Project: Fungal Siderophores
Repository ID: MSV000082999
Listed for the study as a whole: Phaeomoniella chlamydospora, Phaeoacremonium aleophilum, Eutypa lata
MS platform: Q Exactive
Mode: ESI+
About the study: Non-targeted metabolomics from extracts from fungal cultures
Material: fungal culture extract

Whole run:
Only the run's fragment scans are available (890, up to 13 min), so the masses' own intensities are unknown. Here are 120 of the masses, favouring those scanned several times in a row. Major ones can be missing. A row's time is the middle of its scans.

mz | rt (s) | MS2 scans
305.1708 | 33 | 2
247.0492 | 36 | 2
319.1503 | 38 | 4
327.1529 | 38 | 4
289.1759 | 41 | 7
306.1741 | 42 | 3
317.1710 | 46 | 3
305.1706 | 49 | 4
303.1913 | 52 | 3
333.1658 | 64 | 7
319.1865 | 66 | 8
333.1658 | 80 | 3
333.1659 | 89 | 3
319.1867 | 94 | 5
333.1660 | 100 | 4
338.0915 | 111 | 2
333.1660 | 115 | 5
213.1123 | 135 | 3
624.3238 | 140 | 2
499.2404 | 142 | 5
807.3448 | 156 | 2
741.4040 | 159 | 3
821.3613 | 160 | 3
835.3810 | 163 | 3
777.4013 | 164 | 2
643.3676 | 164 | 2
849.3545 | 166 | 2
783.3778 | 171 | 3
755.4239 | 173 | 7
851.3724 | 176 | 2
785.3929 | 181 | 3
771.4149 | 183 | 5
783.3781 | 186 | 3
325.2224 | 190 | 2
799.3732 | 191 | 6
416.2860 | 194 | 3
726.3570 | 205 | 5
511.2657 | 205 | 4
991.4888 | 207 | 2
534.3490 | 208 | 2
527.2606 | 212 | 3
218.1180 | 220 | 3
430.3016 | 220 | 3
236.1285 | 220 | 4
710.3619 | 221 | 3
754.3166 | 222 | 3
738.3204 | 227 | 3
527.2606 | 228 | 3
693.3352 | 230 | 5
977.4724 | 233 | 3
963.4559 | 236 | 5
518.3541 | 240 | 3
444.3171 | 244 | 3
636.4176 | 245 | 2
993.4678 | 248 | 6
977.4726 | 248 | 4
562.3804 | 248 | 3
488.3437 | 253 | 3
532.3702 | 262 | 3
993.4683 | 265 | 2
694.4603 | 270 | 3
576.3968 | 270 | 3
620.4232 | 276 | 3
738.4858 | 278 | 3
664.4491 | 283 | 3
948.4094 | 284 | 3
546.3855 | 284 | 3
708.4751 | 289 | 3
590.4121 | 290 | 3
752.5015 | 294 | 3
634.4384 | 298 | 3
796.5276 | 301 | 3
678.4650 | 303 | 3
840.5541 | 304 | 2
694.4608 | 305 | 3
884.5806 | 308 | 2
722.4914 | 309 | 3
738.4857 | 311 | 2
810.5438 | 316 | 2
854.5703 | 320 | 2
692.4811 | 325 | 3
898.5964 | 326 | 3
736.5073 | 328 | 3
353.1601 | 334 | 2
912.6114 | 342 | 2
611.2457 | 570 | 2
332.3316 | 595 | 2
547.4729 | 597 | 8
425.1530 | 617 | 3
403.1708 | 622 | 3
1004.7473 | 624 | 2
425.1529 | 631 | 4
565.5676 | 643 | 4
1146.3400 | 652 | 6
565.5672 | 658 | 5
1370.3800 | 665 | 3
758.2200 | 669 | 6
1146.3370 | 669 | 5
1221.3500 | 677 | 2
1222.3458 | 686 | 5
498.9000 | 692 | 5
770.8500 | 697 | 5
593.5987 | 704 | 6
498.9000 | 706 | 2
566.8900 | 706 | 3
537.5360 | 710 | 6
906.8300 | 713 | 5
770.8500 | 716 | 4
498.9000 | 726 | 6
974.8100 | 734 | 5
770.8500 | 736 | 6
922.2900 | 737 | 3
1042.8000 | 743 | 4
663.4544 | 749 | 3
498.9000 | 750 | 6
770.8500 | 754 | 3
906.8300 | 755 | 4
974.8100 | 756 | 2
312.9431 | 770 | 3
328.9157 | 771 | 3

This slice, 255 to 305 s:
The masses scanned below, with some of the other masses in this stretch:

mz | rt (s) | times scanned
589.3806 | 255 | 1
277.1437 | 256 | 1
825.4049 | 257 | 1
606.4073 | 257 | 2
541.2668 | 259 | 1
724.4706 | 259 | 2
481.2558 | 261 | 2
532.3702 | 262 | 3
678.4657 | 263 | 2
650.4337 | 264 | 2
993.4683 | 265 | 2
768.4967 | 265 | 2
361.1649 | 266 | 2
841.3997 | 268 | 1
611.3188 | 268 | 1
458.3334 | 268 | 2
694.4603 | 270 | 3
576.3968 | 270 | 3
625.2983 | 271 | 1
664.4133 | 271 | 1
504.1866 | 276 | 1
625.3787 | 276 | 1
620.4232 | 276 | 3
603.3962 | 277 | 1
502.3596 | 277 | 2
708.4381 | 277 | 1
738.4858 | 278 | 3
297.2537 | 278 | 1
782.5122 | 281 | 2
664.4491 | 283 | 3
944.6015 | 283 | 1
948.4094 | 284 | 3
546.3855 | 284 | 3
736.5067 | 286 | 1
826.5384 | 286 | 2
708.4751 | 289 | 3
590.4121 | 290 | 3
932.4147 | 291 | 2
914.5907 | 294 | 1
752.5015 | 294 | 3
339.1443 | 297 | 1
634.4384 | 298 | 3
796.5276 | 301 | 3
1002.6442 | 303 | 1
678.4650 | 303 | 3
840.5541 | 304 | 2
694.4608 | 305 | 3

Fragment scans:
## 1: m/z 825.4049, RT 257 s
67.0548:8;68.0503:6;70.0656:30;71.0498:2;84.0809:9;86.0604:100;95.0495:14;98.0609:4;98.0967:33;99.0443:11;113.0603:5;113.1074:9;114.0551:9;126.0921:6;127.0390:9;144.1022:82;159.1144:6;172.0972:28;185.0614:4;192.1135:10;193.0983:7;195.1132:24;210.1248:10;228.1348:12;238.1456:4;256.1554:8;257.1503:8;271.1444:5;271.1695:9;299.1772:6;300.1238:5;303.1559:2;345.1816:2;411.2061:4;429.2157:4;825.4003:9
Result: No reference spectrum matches. No confident formula. Fragments with one fitting formula: 114.0551 C5H8NO2+, 113.1074 C6H13N2+, 98.0967 C6H12N+, 86.0604 C4H8NO+, 84.0809 C5H10N+, 70.0656 C4H8N+, 68.0503 C4H6N+, 67.0548 C5H7+.

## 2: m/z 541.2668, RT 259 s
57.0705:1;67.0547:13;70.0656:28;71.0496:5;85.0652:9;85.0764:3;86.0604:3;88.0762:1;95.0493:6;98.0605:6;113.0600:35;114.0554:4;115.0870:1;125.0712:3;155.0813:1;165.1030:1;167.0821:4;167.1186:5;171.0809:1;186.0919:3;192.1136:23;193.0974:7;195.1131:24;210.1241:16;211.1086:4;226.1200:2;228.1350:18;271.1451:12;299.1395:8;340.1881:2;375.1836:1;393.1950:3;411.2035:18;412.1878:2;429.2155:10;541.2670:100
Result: Likely formula C28H36N4O7 ([M+H]+, ion C28H37N4O7+).
Peaks: 67.0547 = C5H7+; 70.0656 = C4H8N+; 71.0496 = C4H7O+; 85.0652 = C5H9O+; 85.0764 = C4H9N2+; 86.0604 = C4H8NO+; 95.0493 = C6H7O+; 98.0605 = C5H8NO+; 113.0600 = C6H9O2+; 114.0554 = C5H8NO2+; 125.0712 = C6H9N2O+; 165.1030 = C9H13N2O+; 167.0821 = C8H11N2O2+; 167.1186 = C9H15N2O+; 186.0919 = C12H12NO+; 192.1136 = C10H14N3O+; 193.0974 = C10H13N2O2+; 195.1131 = C10H15N2O2+; 210.1241 = C10H16N3O2+; 211.1086 = C10H15N2O3+; 228.1350 = C10H18N3O3+; 271.1451 = C16H19N2O2+; 299.1395 = C17H19N2O3+; 541.2670 = C28H37N4O7+ (precursor)

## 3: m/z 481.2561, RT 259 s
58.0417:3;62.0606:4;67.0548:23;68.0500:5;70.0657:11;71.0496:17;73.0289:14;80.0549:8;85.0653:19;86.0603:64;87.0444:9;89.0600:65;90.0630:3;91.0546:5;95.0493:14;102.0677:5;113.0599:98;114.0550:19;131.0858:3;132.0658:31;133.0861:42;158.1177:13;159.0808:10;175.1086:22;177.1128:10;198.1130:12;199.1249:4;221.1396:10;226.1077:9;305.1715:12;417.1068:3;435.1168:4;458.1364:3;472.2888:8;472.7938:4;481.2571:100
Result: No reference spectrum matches. No confident formula. Fragments with one fitting formula: 114.0550 C5H8NO2+, 89.0600 C4H9O2+, 87.0444 C4H7O2+, 86.0603 C4H8NO+, 73.0289 C3H5O2+, 70.0657 C4H8N+, 67.0548 C5H7+.

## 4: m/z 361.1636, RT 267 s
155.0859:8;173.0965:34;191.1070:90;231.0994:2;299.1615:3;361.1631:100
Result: Likely formula C18H26O6 ([M+Na]+, ion C18H26NaO6+).
Peaks: 155.0859 = C12H11+; 173.0965 = C12H13O+; 191.1070 = C12H15O2+; 361.1631 = C18H26NaO6+ (precursor)

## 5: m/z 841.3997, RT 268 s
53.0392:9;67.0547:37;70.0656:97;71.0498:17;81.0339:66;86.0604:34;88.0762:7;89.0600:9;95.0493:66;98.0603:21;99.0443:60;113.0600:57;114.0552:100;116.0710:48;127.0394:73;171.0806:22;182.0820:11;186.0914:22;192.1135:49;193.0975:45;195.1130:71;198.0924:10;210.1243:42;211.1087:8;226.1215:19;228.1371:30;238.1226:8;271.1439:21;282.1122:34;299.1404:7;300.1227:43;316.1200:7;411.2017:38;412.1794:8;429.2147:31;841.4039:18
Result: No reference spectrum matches. No confident formula. Fragments with one fitting formula: 116.0710 C5H10NO2+, 114.0552 C5H8NO2+, 89.0600 C4H9O2+, 88.0762 C4H10NO+, 86.0604 C4H8NO+, 70.0656 C4H8N+, 67.0547 C5H7+, 53.0392 C4H5+.

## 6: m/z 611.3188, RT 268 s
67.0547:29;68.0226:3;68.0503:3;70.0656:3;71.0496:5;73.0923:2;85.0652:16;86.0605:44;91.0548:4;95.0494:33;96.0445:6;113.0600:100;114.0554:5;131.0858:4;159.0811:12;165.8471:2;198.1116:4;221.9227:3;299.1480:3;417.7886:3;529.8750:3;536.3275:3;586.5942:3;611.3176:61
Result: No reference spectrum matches. No confident formula. Fragments with one fitting formula: 86.0605 C4H8NO+, 67.0547 C5H7+.

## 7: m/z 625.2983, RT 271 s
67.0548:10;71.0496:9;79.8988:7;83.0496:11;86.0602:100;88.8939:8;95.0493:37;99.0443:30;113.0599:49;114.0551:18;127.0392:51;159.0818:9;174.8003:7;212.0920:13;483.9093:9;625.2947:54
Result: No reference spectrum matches. No confident formula. Fragments with one fitting formula: 114.0551 C5H8NO2+, 86.0602 C4H8NO+, 67.0548 C5H7+.

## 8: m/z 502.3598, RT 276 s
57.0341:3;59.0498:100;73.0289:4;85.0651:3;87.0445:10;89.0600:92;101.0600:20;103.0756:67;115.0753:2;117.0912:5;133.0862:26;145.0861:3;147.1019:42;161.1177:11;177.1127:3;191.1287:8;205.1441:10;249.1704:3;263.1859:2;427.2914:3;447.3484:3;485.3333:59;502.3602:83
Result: Likely formula C23H48O10 ([M+NH4]+, ion C23H52NO10+). Class: Organooxygen compounds.
Peaks: 59.0498 = C3H7O+; 87.0445 = C4H7O2+; 89.0600 = C4H9O2+; 101.0600 = C5H9O2+; 103.0756 = C5H11O2+; 117.0912 = C6H13O2+; 133.0862 = C6H13O3+; 147.1019 = C7H15O3+; 161.1177 = C8H17O3+; 191.1287 = C9H19O4+; 205.1441 = C10H21O4+; 485.3333 = C23H49O10+; 502.3602 = C23H52NO10+ (precursor)
Possible structures for C23H48O10 [M+NH4]+ (probability): CCCCOCCOCCOCCOCCOCCOCCOCCOCCOCCOC (0.20); not listed (0.80)

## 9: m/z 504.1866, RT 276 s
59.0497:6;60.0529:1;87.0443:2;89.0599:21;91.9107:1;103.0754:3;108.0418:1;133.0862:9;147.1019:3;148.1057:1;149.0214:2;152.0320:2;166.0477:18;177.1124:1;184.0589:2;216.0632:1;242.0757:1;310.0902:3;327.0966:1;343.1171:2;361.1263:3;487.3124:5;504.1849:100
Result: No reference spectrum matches. Ranked ion formulas (unconfirmed): C25H30NO10+ 0.52. Assuming C25H30NO10+: fragment formulas: 361.1263 C19H21O7+, 343.1171 C19H19O6+, 310.0902 C14H16NO7+, 184.0589 C8H10NO4+, 147.1019 C7H15O3+, 133.0862 C6H13O3+, 103.0754 C5H11O2+, 89.0599 C4H9O2+, 87.0443 C4H7O2+, 59.0497 C3H7O+.

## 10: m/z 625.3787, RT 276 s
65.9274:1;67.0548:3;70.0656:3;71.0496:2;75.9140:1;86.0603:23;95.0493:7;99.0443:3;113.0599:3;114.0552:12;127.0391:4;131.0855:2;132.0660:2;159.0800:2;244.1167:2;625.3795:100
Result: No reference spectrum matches. No confident formula. Fragments with one fitting formula: 131.0855 C10H11+, 114.0552 C5H8NO2+, 86.0603 C4H8NO+, 70.0656 C4H8N+, 67.0548 C5H7+.

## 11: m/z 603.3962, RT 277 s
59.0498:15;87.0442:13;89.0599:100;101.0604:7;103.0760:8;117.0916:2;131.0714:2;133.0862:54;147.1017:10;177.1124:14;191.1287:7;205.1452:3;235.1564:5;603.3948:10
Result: [M+H]+ of C28H58O13; a weak lead is OCCOCCOCCOCCOCCOCCCCOCCCCOCCOCCOCCOCCOCCO or something close to it.
Peaks: 59.0498 = C3H7O+; 87.0442 = C4H7O2+; 89.0599 = C4H9O2+; 101.0604 = C5H9O2+; 103.0760 = C5H11O2+; 133.0862 = C6H13O3+; 147.1017 = C7H15O3+; 177.1124 = C8H17O4+; 191.1287 = C9H19O4+; 603.3948 = C28H59O13+ (precursor)

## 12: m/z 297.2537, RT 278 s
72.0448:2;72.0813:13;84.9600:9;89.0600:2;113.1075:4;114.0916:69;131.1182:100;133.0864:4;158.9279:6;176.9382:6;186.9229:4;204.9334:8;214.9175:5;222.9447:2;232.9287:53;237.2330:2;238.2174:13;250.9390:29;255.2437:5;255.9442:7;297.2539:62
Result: Likely formula C17H32N2O2 ([M+H]+, ion C17H33N2O2+).
Peaks: 72.0813 = C4H10N+; 113.1075 = C6H13N2+; 114.0916 = C6H12NO+; 131.1182 = C6H15N2O+; 238.2174 = C15H28NO+; 255.2437 = C15H31N2O+; 297.2539 = C17H33N2O2+ (precursor)
Possible structures for C17H34N2O3 [M+H-H2O]+ (probability): CCCCCCCCC(O)CC(=O)NCCCCNC(C)=O (in silico) (0.11); not listed (0.89)

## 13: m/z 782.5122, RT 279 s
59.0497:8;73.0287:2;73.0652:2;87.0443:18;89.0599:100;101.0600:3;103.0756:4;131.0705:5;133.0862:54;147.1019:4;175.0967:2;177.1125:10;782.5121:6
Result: Best ion formula, uncertain: C35H76NO17+.
Peaks: 59.0497 = C3H7O+; 87.0443 = C4H7O2+; 89.0599 = C4H9O2+; 131.0705 = C6H11O3+; 133.0862 = C6H13O3+; 147.1019 = C7H15O3+; 177.1125 = C8H17O4+; 782.5121 = C35H76NO17+ (precursor)

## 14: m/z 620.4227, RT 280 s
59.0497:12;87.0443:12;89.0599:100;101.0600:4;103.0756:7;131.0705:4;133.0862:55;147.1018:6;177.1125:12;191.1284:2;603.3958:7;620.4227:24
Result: Appears at about the same time as scan 11, and together they fit one molecule, C28H58O13, as [M+H]+ there and [M+NH4]+ here. So this ion is probably C28H62NO13+.
Peaks: 59.0497 = C3H7O+; 87.0443 = C4H7O2+; 89.0599 = C4H9O2+; 101.0600 = C5H9O2+; 103.0756 = C5H11O2+; 133.0862 = C6H13O3+; 147.1018 = C7H15O3+; 177.1125 = C8H17O4+; 603.3958 = C28H59O13+; 620.4227 = C28H62NO13+ (precursor)

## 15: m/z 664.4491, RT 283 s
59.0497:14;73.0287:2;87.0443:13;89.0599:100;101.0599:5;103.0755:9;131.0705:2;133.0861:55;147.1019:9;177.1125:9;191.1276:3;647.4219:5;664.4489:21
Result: Likely formula C30H62O14 ([M+NH4]+, ion C30H66NO14+).
Peaks: 59.0497 = C3H7O+; 87.0443 = C4H7O2+; 89.0599 = C4H9O2+; 101.0599 = C5H9O2+; 103.0755 = C5H11O2+; 133.0861 = C6H13O3+; 147.1019 = C7H15O3+; 177.1125 = C8H17O4+; 647.4219 = C30H63O14+; 664.4489 = C30H66NO14+ (precursor)

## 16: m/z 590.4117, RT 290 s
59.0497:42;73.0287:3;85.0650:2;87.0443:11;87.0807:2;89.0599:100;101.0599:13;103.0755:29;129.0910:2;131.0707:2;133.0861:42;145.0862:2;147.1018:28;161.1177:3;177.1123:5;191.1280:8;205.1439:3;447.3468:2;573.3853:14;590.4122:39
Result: Likely formula C27H56O12 ([M+NH4]+, ion C27H60NO12+). Class: Organooxygen compounds.
Peaks: 59.0497 = C3H7O+; 87.0443 = C4H7O2+; 89.0599 = C4H9O2+; 101.0599 = C5H9O2+; 103.0755 = C5H11O2+; 133.0861 = C6H13O3+; 147.1018 = C7H15O3+; 177.1123 = C8H17O4+; 191.1280 = C9H19O4+; 573.3853 = C27H57O12+; 590.4122 = C27H60NO12+ (precursor)

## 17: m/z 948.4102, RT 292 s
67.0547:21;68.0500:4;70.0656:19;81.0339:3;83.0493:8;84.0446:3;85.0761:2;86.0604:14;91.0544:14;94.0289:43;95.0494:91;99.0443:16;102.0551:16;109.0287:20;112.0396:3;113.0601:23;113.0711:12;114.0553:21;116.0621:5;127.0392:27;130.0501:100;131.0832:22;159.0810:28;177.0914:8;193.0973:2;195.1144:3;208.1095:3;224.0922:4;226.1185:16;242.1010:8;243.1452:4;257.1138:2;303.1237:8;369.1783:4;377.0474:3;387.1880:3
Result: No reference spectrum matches. No confident formula. Fragments with one fitting formula: 114.0553 C5H8NO2+, 113.0711 C5H9N2O+, 102.0551 C4H8NO2+, 91.0544 C7H7+, 86.0604 C4H8NO+, 70.0656 C4H8N+, 67.0547 C5H7+.

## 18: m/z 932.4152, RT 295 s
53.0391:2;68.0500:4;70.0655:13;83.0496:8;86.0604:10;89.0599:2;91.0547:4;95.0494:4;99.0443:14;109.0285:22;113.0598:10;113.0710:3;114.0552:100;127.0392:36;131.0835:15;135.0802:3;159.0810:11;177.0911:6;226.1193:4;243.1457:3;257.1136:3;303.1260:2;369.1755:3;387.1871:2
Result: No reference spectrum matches. No confident formula. Fragments with one fitting formula: 114.0552 C5H8NO2+, 86.0604 C4H8NO+, 70.0655 C4H8N+.

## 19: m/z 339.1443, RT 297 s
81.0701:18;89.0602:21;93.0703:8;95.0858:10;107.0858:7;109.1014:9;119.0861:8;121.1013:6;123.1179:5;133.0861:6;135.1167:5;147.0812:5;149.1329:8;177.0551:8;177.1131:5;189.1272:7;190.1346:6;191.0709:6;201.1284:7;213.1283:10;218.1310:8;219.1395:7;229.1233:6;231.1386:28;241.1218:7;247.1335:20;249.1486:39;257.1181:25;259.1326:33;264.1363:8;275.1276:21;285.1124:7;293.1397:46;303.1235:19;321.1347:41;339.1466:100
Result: Likely formula C17H22O7 ([M+H]+, ion C17H23O7+).
Peaks: 81.0701 = C6H9+; 89.0602 = C4H9O2+; 93.0703 = C7H9+; 95.0858 = C7H11+; 107.0858 = C8H11+; 109.1014 = C8H13+; 119.0861 = C9H11+; 121.1013 = C9H13+; 123.1179 = C9H15+; 133.0861 = C6H13O3+; 135.1167 = C10H15+; 147.0812 = C10H11O+; 149.1329 = C11H17+; 177.0551 = C10H9O3+; 177.1131 = C8H17O4+; 189.1272 = C13H17O+; 191.0709 = C11H11O3+; 201.1284 = C14H17O+; 213.1283 = C15H17O+; 219.1395 = C14H19O2+; 229.1233 = C15H17O2+; 231.1386 = C15H19O2+; 241.1218 = C16H17O2+; 247.1335 = C15H19O3+; 249.1486 = C15H21O3+; 257.1181 = C16H17O3+; 259.1326 = C16H19O3+; 275.1276 = C16H19O4+; 285.1124 = C17H17O4+; 293.1397 = C16H21O5+; 303.1235 = C17H19O5+; 321.1347 = C17H21O6+; 339.1466 = C17H23O7+ (precursor)

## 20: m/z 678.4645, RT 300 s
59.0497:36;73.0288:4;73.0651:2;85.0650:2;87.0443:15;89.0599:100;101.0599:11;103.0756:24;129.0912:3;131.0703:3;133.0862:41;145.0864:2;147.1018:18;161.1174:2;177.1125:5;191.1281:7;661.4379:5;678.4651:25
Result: Likely formula C31H64O14 ([M+NH4]+, ion C31H68NO14+). Class: Organooxygen compounds.
Peaks: 59.0497 = C3H7O+; 87.0443 = C4H7O2+; 89.0599 = C4H9O2+; 101.0599 = C5H9O2+; 103.0756 = C5H11O2+; 133.0862 = C6H13O3+; 147.1018 = C7H15O3+; 177.1125 = C8H17O4+; 191.1281 = C9H19O4+; 661.4379 = C31H65O14+; 678.4651 = C31H68NO14+ (precursor)

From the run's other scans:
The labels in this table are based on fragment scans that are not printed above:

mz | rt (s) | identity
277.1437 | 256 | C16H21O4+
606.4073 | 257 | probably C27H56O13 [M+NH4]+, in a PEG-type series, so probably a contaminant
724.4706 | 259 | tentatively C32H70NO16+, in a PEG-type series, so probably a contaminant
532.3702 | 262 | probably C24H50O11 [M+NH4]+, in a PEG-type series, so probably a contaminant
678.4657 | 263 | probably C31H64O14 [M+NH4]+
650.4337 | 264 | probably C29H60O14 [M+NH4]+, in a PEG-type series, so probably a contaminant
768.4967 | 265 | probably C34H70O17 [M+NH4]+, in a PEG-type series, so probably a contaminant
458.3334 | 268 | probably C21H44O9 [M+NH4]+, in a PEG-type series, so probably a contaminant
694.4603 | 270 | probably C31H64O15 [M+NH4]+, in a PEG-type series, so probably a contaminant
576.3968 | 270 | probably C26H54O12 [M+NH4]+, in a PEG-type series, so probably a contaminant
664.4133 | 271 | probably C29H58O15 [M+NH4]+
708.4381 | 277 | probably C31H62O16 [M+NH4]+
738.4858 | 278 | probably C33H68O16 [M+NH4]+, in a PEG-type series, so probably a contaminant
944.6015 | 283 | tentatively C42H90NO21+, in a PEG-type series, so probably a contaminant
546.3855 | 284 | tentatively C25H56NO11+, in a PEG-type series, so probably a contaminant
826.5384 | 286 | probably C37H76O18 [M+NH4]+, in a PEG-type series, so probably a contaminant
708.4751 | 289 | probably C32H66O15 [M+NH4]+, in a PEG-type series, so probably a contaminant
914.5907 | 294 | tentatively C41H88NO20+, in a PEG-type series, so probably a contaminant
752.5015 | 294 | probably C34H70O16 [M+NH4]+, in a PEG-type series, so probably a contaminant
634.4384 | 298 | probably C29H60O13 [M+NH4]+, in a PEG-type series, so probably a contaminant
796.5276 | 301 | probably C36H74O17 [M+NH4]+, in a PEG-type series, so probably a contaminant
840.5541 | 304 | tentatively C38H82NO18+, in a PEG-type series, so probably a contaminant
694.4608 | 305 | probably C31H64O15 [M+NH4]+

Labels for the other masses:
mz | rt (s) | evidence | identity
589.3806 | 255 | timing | probably [M+H]+ of the molecule that gives 606.4073 (C27H56O13), in a PEG-type series, so probably a contaminant
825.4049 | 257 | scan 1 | unassigned
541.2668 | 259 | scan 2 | probably C28H36N4O7 [M+H]+
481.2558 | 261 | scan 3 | unassigned
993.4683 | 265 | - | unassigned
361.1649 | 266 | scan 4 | probably C18H26O6 [M+Na]+
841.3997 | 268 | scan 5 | unassigned
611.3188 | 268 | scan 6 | unassigned
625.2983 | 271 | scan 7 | unassigned
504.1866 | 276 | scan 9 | unassigned
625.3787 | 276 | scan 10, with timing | probably [M+Na]+ of the molecule that gives 603.3962 (tentatively OCCOCCOCCOCCOCCOCCCCOCCCCOCCOCCOCCOCCOCCO or an isomer), usually a lab contaminant
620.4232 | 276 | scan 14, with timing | probably [M+NH4]+ of the molecule that gives 603.3962 (tentatively OCCOCCOCCOCCOCCOCCCCOCCCCOCCOCCOCCOCCOCCO or an isomer), usually a lab contaminant
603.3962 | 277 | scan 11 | tentatively OCCOCCOCCOCCOCCOCCCCOCCCCOCCOCCOCCOCCOCCO or an isomer, C28H58O13 [M+H]+, usually a lab contaminant
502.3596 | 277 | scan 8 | probably C23H48O10 [M+NH4]+, in a PEG-type series, so probably a contaminant
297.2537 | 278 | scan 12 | probably C17H32N2O2 [M+H]+
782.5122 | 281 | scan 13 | tentatively C35H76NO17+, in a PEG-type series, so probably a contaminant
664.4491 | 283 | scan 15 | probably C30H62O14 [M+NH4]+, in a PEG-type series, so probably a contaminant
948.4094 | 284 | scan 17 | unassigned
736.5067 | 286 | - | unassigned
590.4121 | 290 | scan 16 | probably C27H56O12 [M+NH4]+, in a PEG-type series, so probably a contaminant
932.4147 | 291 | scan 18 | unassigned
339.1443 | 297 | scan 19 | probably C17H22O7 [M+H]+
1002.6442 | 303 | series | likely a PEG-type polymer or detergent, one of a series with steps of C2H4O
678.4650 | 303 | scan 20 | probably C31H64O14 [M+NH4]+, in a PEG-type series, so probably a contaminant

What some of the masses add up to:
- At 257 s, 2 masses probably come from one molecule, C27H56O13, in a PEG-type series, so probably a contaminant: 606.4073 [M+NH4]+ and 589.3806 [M+H]+.
- At 277 s, 3 masses probably come from one molecule, tentatively OCCOCCOCCOCCOCCOCCCCOCCCCOCCOCCOCCOCCOCCO or an isomer (C28H58O13), usually a lab contaminant: 603.3962 [M+H]+, 625.3787 [M+Na]+ and 620.4232 [M+NH4]+.